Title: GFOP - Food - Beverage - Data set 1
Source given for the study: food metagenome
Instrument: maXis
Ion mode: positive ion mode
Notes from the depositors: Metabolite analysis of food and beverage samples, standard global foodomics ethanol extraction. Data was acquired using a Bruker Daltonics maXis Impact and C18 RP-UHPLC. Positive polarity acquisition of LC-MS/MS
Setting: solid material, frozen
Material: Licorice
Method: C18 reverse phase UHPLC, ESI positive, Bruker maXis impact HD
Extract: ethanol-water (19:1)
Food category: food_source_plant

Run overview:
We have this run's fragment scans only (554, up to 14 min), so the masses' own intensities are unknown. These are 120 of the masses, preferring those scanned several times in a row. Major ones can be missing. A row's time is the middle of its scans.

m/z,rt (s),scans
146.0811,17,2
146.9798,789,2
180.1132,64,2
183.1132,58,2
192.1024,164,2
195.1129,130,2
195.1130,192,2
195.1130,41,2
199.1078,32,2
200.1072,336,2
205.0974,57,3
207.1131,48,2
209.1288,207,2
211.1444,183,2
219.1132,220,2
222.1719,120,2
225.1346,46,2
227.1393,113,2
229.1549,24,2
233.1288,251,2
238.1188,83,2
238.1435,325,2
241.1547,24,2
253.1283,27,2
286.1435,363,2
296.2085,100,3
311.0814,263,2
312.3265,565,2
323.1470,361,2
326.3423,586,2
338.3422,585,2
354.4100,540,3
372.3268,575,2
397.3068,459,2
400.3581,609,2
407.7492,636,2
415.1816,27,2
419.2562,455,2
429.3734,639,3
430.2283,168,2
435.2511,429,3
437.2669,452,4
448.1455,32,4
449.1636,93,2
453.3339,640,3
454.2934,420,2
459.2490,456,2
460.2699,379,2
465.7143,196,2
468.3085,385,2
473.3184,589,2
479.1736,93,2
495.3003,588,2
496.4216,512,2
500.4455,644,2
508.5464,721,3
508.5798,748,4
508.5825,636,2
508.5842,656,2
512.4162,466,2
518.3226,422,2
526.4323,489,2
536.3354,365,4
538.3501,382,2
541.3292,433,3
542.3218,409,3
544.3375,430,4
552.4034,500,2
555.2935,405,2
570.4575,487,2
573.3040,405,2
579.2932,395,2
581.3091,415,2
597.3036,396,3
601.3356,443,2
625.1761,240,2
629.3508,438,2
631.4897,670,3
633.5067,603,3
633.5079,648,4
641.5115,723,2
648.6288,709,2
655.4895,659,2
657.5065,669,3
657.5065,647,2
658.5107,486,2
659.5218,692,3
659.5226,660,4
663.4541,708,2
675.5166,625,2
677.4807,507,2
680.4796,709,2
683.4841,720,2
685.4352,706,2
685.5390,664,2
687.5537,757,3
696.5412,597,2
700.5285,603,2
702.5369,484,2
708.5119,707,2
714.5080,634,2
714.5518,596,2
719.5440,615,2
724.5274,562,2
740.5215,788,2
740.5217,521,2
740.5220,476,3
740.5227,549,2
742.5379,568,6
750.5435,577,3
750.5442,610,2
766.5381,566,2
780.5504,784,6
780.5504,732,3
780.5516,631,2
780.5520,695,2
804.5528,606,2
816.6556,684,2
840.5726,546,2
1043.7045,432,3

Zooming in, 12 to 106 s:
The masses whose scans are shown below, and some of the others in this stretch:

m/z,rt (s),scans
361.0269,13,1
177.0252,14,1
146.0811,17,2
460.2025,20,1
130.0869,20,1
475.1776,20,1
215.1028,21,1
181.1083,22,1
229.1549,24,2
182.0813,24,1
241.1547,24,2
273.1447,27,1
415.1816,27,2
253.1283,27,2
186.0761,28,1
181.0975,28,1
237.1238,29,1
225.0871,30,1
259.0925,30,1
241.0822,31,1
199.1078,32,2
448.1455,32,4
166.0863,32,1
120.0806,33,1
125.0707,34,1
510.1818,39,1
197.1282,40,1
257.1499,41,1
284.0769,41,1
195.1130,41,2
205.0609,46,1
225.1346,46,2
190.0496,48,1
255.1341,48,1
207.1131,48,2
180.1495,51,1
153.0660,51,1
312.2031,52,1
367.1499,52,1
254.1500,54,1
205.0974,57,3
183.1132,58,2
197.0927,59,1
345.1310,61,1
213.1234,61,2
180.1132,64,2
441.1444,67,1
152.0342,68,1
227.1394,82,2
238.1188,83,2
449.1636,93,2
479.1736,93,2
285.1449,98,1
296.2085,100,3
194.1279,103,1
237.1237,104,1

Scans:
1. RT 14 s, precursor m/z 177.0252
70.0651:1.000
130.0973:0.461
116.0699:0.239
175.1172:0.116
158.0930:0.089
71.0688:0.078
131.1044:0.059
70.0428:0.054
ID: No annotation.

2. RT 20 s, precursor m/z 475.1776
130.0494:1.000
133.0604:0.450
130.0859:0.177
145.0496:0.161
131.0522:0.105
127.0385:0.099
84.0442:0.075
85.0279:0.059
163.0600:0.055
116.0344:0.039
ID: Low-mass fragments fit 163.0600 C6H11O5+, 145.0496 C6H9O4+, 130.0859 C6H12NO2+, 130.0494 C5H8NO3+, 127.0385 C6H7O3+, 85.0279 C4H5O2+, 84.0442 C4H6NO+.

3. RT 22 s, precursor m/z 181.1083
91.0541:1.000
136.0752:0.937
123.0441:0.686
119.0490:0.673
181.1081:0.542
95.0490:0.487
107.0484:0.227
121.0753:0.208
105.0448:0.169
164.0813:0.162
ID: Ion formula probably C8H13N4O+.

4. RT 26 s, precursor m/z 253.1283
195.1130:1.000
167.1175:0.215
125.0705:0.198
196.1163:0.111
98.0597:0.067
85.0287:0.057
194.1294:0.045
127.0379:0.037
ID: The ion is C10H21O7+. This scan alone may not settle the call. Some main peaks are unassigned, so the spectrum may be mixed.

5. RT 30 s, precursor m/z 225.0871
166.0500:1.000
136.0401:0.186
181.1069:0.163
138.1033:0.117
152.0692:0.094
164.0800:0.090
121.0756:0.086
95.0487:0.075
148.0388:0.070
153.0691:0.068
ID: C10H13N2O4+; most likely C10H12N2O4 as [M+H]+. No structure assigned.
Fragment ions: 166.0500 C8H8NO3+ | 148.0388 C8H6NO2+ | 121.0756 C7H9N2+ | 95.0487 C6H7O+

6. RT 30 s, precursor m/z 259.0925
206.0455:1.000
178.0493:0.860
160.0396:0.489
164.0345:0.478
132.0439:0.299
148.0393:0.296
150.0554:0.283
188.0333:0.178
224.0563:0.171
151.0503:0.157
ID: The ion is C10H15N2O6+.
Fragment ions: 188.0333 C10H6NO3+ | 178.0493 C9H8NO3+ | 164.0345 C8H6NO3+ | 160.0396 C9H6NO2+ | 151.0503 C7H7N2O2+ | 150.0554 C8H8NO2+ | 148.0393 C8H6NO2+ | 132.0439 C8H6NO+

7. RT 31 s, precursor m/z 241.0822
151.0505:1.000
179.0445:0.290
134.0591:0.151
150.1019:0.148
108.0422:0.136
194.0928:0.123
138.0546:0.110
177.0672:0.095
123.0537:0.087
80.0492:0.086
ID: C10H13N2O5+; most likely C10H12N2O5 as [M+H]+. No structure assigned.
Possible structures for C10H12N2O5 [M+H]+ (probability): 0.47 Cc1cn2c(nc1=O)OC1C(O)C(CO)OC12 | 0.53 none of these
Fragment ions: 179.0445 C8H7N2O3+ | 151.0505 C7H7N2O2+ | 138.0546 C7H8NO2+ | 134.0591 C8H8NO+ | 80.0492 C5H6N+

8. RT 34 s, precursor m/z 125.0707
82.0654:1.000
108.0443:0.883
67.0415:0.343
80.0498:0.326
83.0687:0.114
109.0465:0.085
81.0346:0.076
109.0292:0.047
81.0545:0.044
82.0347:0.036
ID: The ion is C6H9N2O+. Possibly formed in the source.
Fragment ions: 108.0443 C6H6NO+ | 82.0654 C5H8N+ | 80.0498 C5H6N+

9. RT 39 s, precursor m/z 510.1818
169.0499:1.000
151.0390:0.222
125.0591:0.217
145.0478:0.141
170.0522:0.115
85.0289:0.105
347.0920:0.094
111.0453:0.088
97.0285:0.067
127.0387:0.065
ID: [M+NH4]+ of C20H28O14; a weak lead is COc1cc(C(=O)OC2OC(CO)C(O)C(O)C2O)ccc1OC1OC(CO)C(O)C(O)C1O or something close to it.
Fragment ions: 169.0499 C8H9O4+ | 151.0390 C8H7O3+ | 127.0387 C6H7O3+ | 125.0591 C7H9O2+ | 97.0285 C5H5O2+ | 85.0289 C4H5O2+

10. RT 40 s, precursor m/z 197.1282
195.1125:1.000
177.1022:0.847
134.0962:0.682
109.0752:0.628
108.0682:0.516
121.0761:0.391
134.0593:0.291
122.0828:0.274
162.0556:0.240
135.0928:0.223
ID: Ion formula probably C10H17N2O2+.
Fragment ions: 134.0962 C9H12N+ | 134.0593 C8H8NO+ | 122.0828 C7H10N2+• | 121.0761 C7H9N2+ | 109.0752 C6H9N2+ | 108.0682 C6H8N2+•

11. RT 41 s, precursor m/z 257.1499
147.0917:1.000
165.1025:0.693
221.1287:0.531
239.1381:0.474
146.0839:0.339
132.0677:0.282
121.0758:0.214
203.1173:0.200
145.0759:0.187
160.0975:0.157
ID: [M+H]+ of C12H20N2O4; a weak lead is 4-[5-(3,4-dihydroxybutyl)pyrazin-2-yl]butane-1,2-diol, OCC(O)CCc1cnc(CCC(O)CO)cn1 or something close to it.
Possible structures for C12H20N2O4 [M+H]+ (probability): 0.24 4-[5-(3,4-dihydroxybutyl)pyrazin-2-yl]butane-1,2-diol, OCC(O)CCc1cnc(CCC(O)CO)cn1 | 0.76 none of these
Fragment ions: 239.1381 C12H19N2O3+ | 221.1287 C12H17N2O2+ | 203.1173 C12H15N2O+ | 165.1025 C9H13N2O+ | 160.0975 C7H14NO3+ | 147.0917 C9H11N2+ | 146.0839 C9H10N2+• | 145.0759 C9H9N2+ | 132.0677 C8H8N2+• | 121.0758 C7H9N2+

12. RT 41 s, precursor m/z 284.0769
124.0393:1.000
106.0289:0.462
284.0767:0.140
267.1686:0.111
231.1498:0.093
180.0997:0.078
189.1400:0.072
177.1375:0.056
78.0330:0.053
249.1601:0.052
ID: Ion formula probably C12H14NO7+. This scan alone may not settle the call.
Possible structures for C12H13NO7 [M+H]+ (probability): 0.19 O=C(OCC(O)C1OC(O)C(O)=C1O)c1cccnc1 | 0.81 none of these
Fragment ions: 284.0767 precursor | 124.0393 C6H6NO2+ | 106.0289 C6H4NO+ | 78.0330 C5H4N+

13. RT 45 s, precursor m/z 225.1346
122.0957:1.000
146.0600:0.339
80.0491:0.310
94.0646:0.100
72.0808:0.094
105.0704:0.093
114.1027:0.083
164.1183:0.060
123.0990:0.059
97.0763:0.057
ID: C10H17N4O2+; most likely C10H16N4O2 as [M+H]+. No structure assigned.
Fragment ions: 164.1183 C9H14N3+ | 146.0600 C9H8NO+ | 122.0957 C8H12N+ | 114.1027 C5H12N3+ | 105.0704 C8H9+ | 97.0763 C5H9N2+ | 94.0646 C6H8N+ | 80.0491 C5H6N+ | 72.0808 C4H10N+

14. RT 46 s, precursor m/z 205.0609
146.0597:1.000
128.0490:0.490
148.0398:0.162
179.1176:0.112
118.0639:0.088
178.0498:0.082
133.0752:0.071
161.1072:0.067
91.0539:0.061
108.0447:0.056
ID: C10H9N2O3+; most likely C10H8N2O3 as [M+H]+. No structure assigned.
Fragment ions: 178.0498 C9H8NO3+ | 148.0398 C8H6NO2+ | 146.0597 C9H8NO+ | 133.0752 C8H9N2+ | 128.0490 C9H6N+ | 108.0447 C6H6NO+ | 91.0539 C7H7+

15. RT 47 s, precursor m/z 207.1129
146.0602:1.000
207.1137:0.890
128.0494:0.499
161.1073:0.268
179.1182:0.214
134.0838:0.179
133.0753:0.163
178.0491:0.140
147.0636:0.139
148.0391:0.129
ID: The ion is C11H15N2O2+.
Fragment ions: 207.1137 precursor | 179.1182 C10H15N2O+ | 161.1073 C10H13N2+ | 148.0391 C8H6NO2+ | 146.0602 C9H8NO+ | 134.0838 C8H10N2+• | 133.0753 C8H9N2+ | 128.0494 C9H6N+

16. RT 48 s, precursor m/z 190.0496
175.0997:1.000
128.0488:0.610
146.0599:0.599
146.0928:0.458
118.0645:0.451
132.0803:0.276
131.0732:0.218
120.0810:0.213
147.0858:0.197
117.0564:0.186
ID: C10H8NO3+; most likely C10H7NO3 as [M+H]+. No structure assigned. Some main peaks are unassigned, so the spectrum may be mixed.

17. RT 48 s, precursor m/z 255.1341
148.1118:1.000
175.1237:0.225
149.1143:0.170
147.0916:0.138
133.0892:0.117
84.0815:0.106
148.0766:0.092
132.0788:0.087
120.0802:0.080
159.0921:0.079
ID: Ion formula probably C12H19N2O4+.
Possible structures for C12H18N2O4 [M+H]+ (probability): 0.24 pyrraline, NC(CCCCn1c(C=O)ccc1CO)C(=O)O | 0.76 none of these
Fragment ions: 159.0921 C10H11N2+ | 148.1118 C10H14N+ | 147.0916 C9H11N2+ | 133.0892 C9H11N+• | 120.0802 C8H10N+ | 84.0815 C5H10N+

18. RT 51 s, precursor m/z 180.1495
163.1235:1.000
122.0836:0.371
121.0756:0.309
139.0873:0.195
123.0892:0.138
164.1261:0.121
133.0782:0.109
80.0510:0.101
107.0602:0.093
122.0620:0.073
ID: Ion formula probably C10H18N3+. The call may need more than this one scan.
Fragment ions: 163.1235 C10H15N2+ | 122.0836 C7H10N2+• | 121.0756 C7H9N2+ | 107.0602 C6H7N2+

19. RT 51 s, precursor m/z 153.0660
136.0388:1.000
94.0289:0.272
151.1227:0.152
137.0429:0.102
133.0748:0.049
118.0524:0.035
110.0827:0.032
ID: C7H9N2O2+; most likely C7H8N2O2 as [M+H]+. No structure assigned.
Possible structures for C7H8N2O2 [M+H]+ (probability): 0.34 N1-Methyl-4-pyridone-3-carboxamide, Cn1ccc(=O)c(C(N)=O)c1 | 0.66 none of these
Fragment ions: 136.0388 C7H6NO2+ | 94.0289 C5H4NO+

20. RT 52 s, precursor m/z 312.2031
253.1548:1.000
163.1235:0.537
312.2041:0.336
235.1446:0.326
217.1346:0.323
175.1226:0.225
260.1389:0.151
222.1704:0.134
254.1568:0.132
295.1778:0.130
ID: Ion formula probably C14H26N5O3+.
Fragment ions: 312.2041 precursor | 253.1548 C13H21N2O3+ | 235.1446 C13H19N2O2+ | 222.1704 C11H20N5+ | 175.1226 C11H15N2+ | 163.1235 C10H15N2+

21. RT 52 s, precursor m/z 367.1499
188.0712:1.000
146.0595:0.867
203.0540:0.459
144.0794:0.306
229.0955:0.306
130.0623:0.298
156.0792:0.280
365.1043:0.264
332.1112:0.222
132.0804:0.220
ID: Tentatively 1-beta-D-Glucopyranosyl-L-tryptophan, NC(Cc1cn(C2OC(CO)C(O)C(O)C2O)c2ccccc12)C(=O)O (C17H22N2O7, [M+H]+).
Possible structures for C17H22N2O7 [M+H]+ (probability): 0.69 1-beta-D-Glucopyranosyl-L-tryptophan, NC(Cc1cn(C2OC(CO)C(O)C(O)C2O)c2ccccc12)C(=O)O | 0.09 Tryptophan 2-C-mannoside, NC(Cc1c(C2OC(CO)C(O)C(O)C2O)[nH]c2ccccc12)C(=O)O | 0.22 none of these
Fragment ions: 332.1112 C17H18NO6+ | 203.0540 C8H11O6+ | 188.0712 C11H10NO2+ | 146.0595 C9H8NO+ | 132.0804 C9H10N+

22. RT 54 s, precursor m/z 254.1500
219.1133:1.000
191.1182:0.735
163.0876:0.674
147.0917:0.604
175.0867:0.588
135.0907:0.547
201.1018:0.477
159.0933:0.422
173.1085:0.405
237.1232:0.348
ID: C12H20N3O3+; most likely C12H19N3O3 as [M+H]+. No structure assigned.
Fragment ions: 237.1232 C12H17N2O3+ | 219.1133 C12H15N2O2+ | 201.1018 C12H13N2O+ | 191.1182 C11H15N2O+ | 175.0867 C10H11N2O+ | 147.0917 C9H11N2+ | 135.0907 C8H11N2+

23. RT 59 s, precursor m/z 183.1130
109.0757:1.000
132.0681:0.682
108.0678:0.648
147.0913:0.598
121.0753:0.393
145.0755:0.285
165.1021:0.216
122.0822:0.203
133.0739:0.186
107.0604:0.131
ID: C9H15N2O2+; most likely C9H14N2O2 as [M+H]+. No structure assigned.
Fragment ions: 165.1021 C9H13N2O+ | 147.0913 C9H11N2+ | 132.0681 C8H8N2+• | 121.0753 C7H9N2+ | 109.0757 C6H9N2+ | 108.0678 C6H8N2+• | 107.0604 C6H7N2+

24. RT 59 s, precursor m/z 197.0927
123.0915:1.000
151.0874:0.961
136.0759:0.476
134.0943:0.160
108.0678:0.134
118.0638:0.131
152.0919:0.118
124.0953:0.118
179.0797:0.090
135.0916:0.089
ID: C9H13N2O3+; most likely C9H12N2O3 as [M+H]+. No structure assigned.
Fragment ions: 136.0759 C8H10NO+ | 135.0916 C8H11N2+ | 123.0915 C7H11N2+ | 108.0678 C6H8N2+•

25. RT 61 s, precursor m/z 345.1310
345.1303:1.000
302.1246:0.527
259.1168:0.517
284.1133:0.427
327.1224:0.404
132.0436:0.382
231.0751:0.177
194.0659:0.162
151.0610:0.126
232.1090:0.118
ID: Mass differences fit HNCO to 302.1246. Low-mass fragments fit 151.0610 C6H7N4O+.

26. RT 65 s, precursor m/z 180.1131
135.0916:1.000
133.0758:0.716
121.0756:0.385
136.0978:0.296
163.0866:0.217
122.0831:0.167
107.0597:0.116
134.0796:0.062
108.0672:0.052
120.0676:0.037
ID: C9H14N3O+; most likely C9H13N3O as [M+H]+. No structure assigned.
Fragment ions: 163.0866 C9H11N2O+ | 135.0916 C8H11N2+ | 133.0758 C8H9N2+ | 122.0831 C7H10N2+• | 121.0756 C7H9N2+ | 107.0597 C6H7N2+

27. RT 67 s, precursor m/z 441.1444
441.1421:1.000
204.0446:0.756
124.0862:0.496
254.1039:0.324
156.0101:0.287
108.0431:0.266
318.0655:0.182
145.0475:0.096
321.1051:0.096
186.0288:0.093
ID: [M+H]+ of C18H24N4O7S, probably Cc1cc(C)nc(NS(=O)(=O)c2ccc(NC3OC(CO)C(O)C(O)C3O)cc2)n1. Likely class: Benzene and substituted derivatives.
Possible structures for C18H24N4O7S [M+H]+ (probability): 0.75 Cc1cc(C)nc(NS(=O)(=O)c2ccc(NC3OC(CO)C(O)C(O)C3O)cc2)n1 | 0.25 none of these
Fragment ions: 441.1421 precursor | 318.0655 C15H14N2O4S+• | 156.0101 C4H4N4OS+• | 124.0862 C6H10N3+ | 108.0431 C4H4N4+•

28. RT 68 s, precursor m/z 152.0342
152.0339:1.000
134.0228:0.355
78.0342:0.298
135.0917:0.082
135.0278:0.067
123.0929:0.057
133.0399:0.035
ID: Ion formula probably C7H6NO3+.
Possible structures for C7H5NO3 [M+H]+ (probability): 0.18 2-oxoazepine-3-carboxylic acid, O=C(O)c1ccccnc1=O | 0.04 2-Nitrosobenzoic acid, O=Nc1ccccc1C(=O)O | 0.78 none of these
Fragment ions: 152.0339 precursor | 134.0228 C7H4NO2+ | 78.0342 C5H4N+

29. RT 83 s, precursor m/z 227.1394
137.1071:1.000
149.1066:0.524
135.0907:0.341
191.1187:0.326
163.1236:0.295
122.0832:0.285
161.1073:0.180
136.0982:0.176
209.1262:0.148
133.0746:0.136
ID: C11H19N2O3+; most likely C11H18N2O3 as [M+H]+. No structure assigned.
Fragment ions: 163.1236 C10H15N2+ | 161.1073 C10H13N2+ | 149.1066 C9H13N2+ | 137.1071 C8H13N2+ | 135.0907 C8H11N2+ | 122.0832 C7H10N2+•

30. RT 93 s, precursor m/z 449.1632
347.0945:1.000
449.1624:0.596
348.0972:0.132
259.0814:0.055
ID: C17H30NaO12+; most likely C17H30O12 as [M+Na]+. No structure assigned.
Possible structures for C17H30O12 [M+Na]+ (probability): 0.07 CC(C)CC(=O)OC1OC(COC2OC(CO)C(O)C(O)C2O)C(O)C(O)C1O | 0.05 CCC(C)C(=O)OC1OC(COC2OC(CO)C(O)C(O)C2O)C(O)C(O)C1O | 0.88 none of these
Fragment ions: 449.1624 precursor | 347.0945 C12H20NaO10+ | 259.0814 C11H15O7+

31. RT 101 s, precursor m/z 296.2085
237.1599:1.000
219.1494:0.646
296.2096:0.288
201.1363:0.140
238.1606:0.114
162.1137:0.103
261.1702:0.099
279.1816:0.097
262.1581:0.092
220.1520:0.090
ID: Ion formula probably C14H26N5O2+.
Fragment ions: 296.2096 precursor | 279.1816 C14H23N4O2+ | 261.1702 C14H21N4O+ | 237.1599 C13H21N2O2+ | 219.1494 C13H19N2O+

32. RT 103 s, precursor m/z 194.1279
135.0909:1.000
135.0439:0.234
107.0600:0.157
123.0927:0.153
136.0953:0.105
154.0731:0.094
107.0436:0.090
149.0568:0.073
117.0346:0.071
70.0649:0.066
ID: Low-mass fragments fit 135.0909 C8H11N2+, 107.0600 C6H7N2+, 70.0649 C4H8N+.

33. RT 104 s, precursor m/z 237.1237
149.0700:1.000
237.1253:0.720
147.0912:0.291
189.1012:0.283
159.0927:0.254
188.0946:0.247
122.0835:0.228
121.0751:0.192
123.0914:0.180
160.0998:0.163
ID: Low-mass fragments fit 147.0912 C9H11N2+, 123.0914 C7H11N2+.

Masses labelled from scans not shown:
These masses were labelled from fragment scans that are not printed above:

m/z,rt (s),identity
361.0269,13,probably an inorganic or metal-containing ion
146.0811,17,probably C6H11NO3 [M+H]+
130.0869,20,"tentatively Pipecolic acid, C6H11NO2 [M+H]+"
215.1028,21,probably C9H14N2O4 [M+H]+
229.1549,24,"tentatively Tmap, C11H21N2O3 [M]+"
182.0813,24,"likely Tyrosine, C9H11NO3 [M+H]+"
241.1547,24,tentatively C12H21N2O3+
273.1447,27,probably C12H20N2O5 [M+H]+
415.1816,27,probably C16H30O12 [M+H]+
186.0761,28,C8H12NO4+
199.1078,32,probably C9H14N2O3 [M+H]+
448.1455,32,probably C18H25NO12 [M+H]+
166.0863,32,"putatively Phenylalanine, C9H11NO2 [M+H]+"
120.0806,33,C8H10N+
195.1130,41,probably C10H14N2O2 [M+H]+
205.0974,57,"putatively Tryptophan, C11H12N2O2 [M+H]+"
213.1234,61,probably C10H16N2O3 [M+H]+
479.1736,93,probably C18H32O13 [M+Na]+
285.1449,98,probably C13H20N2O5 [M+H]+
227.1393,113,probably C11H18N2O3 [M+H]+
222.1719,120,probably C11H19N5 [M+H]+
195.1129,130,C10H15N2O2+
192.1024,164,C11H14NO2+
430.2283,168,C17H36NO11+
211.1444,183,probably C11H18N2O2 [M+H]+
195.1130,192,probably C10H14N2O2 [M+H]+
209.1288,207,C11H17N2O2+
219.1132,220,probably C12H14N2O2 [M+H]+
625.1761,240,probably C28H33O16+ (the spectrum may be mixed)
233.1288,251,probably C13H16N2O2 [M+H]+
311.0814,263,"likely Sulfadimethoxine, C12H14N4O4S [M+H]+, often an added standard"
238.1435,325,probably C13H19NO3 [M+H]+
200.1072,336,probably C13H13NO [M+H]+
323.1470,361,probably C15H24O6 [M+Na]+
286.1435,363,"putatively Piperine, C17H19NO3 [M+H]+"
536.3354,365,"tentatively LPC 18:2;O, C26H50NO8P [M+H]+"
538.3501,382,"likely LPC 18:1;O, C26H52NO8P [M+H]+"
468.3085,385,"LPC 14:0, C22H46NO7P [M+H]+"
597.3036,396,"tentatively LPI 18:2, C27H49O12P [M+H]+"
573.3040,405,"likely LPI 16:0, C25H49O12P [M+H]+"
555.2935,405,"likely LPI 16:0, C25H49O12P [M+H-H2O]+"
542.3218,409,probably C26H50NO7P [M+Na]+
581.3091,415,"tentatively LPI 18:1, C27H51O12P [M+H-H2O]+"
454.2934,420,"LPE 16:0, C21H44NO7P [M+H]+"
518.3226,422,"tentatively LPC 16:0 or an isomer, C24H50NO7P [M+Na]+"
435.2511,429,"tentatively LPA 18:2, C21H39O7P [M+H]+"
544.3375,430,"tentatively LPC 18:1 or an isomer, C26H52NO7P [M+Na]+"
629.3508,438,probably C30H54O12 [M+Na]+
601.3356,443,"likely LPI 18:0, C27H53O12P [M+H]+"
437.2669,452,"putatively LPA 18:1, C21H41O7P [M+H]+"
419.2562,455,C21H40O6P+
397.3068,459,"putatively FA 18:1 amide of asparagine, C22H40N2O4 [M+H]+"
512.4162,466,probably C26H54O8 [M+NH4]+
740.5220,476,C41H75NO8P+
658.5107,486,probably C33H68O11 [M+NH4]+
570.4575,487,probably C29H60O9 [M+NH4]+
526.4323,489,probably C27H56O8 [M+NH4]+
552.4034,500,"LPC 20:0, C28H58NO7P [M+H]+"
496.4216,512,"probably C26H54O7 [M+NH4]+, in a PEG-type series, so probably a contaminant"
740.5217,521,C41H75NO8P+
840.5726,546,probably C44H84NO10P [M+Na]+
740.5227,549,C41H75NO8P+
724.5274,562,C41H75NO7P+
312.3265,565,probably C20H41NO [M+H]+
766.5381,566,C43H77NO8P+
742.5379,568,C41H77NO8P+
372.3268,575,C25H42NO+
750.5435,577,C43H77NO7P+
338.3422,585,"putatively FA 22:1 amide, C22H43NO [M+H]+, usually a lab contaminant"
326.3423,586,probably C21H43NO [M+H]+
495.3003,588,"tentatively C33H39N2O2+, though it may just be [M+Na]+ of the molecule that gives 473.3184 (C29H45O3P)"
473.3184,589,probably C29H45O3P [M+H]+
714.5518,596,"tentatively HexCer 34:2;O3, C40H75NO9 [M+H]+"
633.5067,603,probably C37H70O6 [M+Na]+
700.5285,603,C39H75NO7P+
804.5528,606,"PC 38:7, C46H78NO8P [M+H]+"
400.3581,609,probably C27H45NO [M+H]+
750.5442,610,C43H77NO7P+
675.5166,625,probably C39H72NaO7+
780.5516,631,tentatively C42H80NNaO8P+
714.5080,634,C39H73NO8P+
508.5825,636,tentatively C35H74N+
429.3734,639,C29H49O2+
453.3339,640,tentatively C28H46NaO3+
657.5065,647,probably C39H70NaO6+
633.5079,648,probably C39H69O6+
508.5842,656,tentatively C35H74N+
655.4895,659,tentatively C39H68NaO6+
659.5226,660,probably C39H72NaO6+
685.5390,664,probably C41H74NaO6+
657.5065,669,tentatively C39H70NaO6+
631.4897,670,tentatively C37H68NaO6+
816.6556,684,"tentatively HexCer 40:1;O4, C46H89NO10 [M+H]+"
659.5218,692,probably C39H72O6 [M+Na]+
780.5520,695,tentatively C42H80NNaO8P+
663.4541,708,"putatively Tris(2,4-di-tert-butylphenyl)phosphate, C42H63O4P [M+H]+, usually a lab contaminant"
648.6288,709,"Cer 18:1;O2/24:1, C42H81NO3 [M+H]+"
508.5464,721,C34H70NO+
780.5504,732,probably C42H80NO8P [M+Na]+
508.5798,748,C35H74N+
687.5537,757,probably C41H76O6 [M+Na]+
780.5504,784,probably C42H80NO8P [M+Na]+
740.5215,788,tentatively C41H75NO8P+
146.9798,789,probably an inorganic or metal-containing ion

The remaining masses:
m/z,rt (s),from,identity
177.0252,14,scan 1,unassigned
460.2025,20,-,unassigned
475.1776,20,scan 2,unassigned
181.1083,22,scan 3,tentatively C8H13N4O+
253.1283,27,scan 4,probably C10H21O7+ (the spectrum may be mixed)
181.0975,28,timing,probably [M+H-H2O]+ of the molecule that gives 199.1078 (C9H14N2O3)
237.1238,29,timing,probably [M+H-2H2O]+ of the molecule that gives 273.1447 (C12H20N2O5)
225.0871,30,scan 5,probably C10H12N2O4 [M+H]+
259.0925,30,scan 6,C10H15N2O6+
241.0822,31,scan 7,probably C10H12N2O5 [M+H]+
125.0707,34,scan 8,C6H9N2O+
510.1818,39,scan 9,"tentatively COc1cc(C(=O)OC2OC(CO)C(O)C(O)C2O)ccc1OC1OC(CO)C(O)C(O)C1O or an isomer, C20H28O14 [M+NH4]+"
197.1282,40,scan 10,tentatively C10H17N2O2+
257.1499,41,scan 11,"tentatively 4-[5-(3,4-dihydroxybutyl)pyrazin-2-yl]butane-1,2-diol or an isomer, C12H20N2O4 [M+H]+"
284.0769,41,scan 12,tentatively C12H14NO7+
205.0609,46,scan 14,probably C10H8N2O3 [M+H]+
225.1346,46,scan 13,probably C10H16N4O2 [M+H]+
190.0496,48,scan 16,probably C10H7NO3 [M+H]+ (the spectrum may be mixed)
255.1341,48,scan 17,tentatively C12H19N2O4+
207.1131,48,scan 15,C11H15N2O2+
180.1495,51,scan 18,tentatively C10H18N3+
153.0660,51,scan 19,probably C7H8N2O2 [M+H]+
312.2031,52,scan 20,tentatively C14H26N5O3+
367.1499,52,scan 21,"tentatively 1-beta-D-Glucopyranosyl-L-tryptophan, C17H22N2O7 [M+H]+"
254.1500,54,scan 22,probably C12H19N3O3 [M+H]+
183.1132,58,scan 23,probably C9H14N2O2 [M+H]+
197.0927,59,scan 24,probably C9H12N2O3 [M+H]+
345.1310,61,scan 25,unassigned
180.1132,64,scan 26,probably C9H13N3O [M+H]+
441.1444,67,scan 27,"likely Cc1cc(C)nc(NS(=O)(=O)c2ccc(NC3OC(CO)C(O)C(O)C3O)cc2)n1, C18H24N4O7S [M+H]+"
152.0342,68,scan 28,tentatively C7H6NO3+
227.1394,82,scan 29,probably C11H18N2O3 [M+H]+
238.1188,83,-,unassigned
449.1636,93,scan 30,probably C17H30O12 [M+Na]+
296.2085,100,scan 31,tentatively C14H26N5O2+
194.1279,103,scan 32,unassigned
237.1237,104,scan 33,unassigned
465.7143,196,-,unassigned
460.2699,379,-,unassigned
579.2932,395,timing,probably [M+H-H2O]+ of the molecule that gives 597.3036 (tentatively LPI 18:2)
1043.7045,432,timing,probably [2M+H]+ of the molecule that gives 544.3375 (tentatively LPC 18:1 or an isomer)
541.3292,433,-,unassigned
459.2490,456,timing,probably [M+Na]+ of the molecule that gives 437.2669 (putatively LPA 18:1)
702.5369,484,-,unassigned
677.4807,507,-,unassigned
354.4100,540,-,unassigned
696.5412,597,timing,probably [M+H-H2O]+ of the molecule that gives 714.5518 (tentatively HexCer 34:2;O3)
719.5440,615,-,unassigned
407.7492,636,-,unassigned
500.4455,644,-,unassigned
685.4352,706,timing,"probably [M+Na]+ of the molecule that gives 663.4541 (putatively Tris(2,4-di-tert-butylphenyl)phosphate), usually a lab contaminant"
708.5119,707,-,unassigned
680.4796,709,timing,"probably [M+NH4]+ of the molecule that gives 663.4541 (putatively Tris(2,4-di-tert-butylphenyl)phosphate), usually a lab contaminant"
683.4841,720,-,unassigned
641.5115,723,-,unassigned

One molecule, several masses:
- At 27 s, 2 masses probably come from one molecule, C12H20N2O5: 273.1447 [M+H]+ and 237.1238 [M+H-2H2O]+.
- At 32 s, 2 masses probably come from one molecule, C9H14N2O3: 199.1078 [M+H]+ and 181.0975 [M+H-H2O]+.
- At 396 s, 2 masses probably come from one molecule, tentatively LPI 18:2 (C27H49O12P): 597.3036 [M+H]+ and 579.2932 [M+H-H2O]+.
- At 430 s, 2 masses probably come from one molecule, tentatively LPC 18:1 or an isomer (C26H52NO7P): 544.3375 [M+Na]+ and 1043.7045 [2M+H]+.
- At 452 s, 2 masses probably come from one molecule, putatively LPA 18:1 (C21H41O7P): 437.2669 [M+H]+ and 459.2490 [M+Na]+.
- At 596 s, 2 masses probably come from one molecule, tentatively HexCer 34:2;O3 (C40H75NO9): 714.5518 [M+H]+ and 696.5412 [M+H-H2O]+.
- At 708 s, 3 masses probably come from one molecule, putatively Tris(2,4-di-tert-butylphenyl)phosphate (C42H63O4P), usually a lab contaminant: 663.4541 [M+H]+, 685.4352 [M+Na]+ and 680.4796 [M+NH4]+.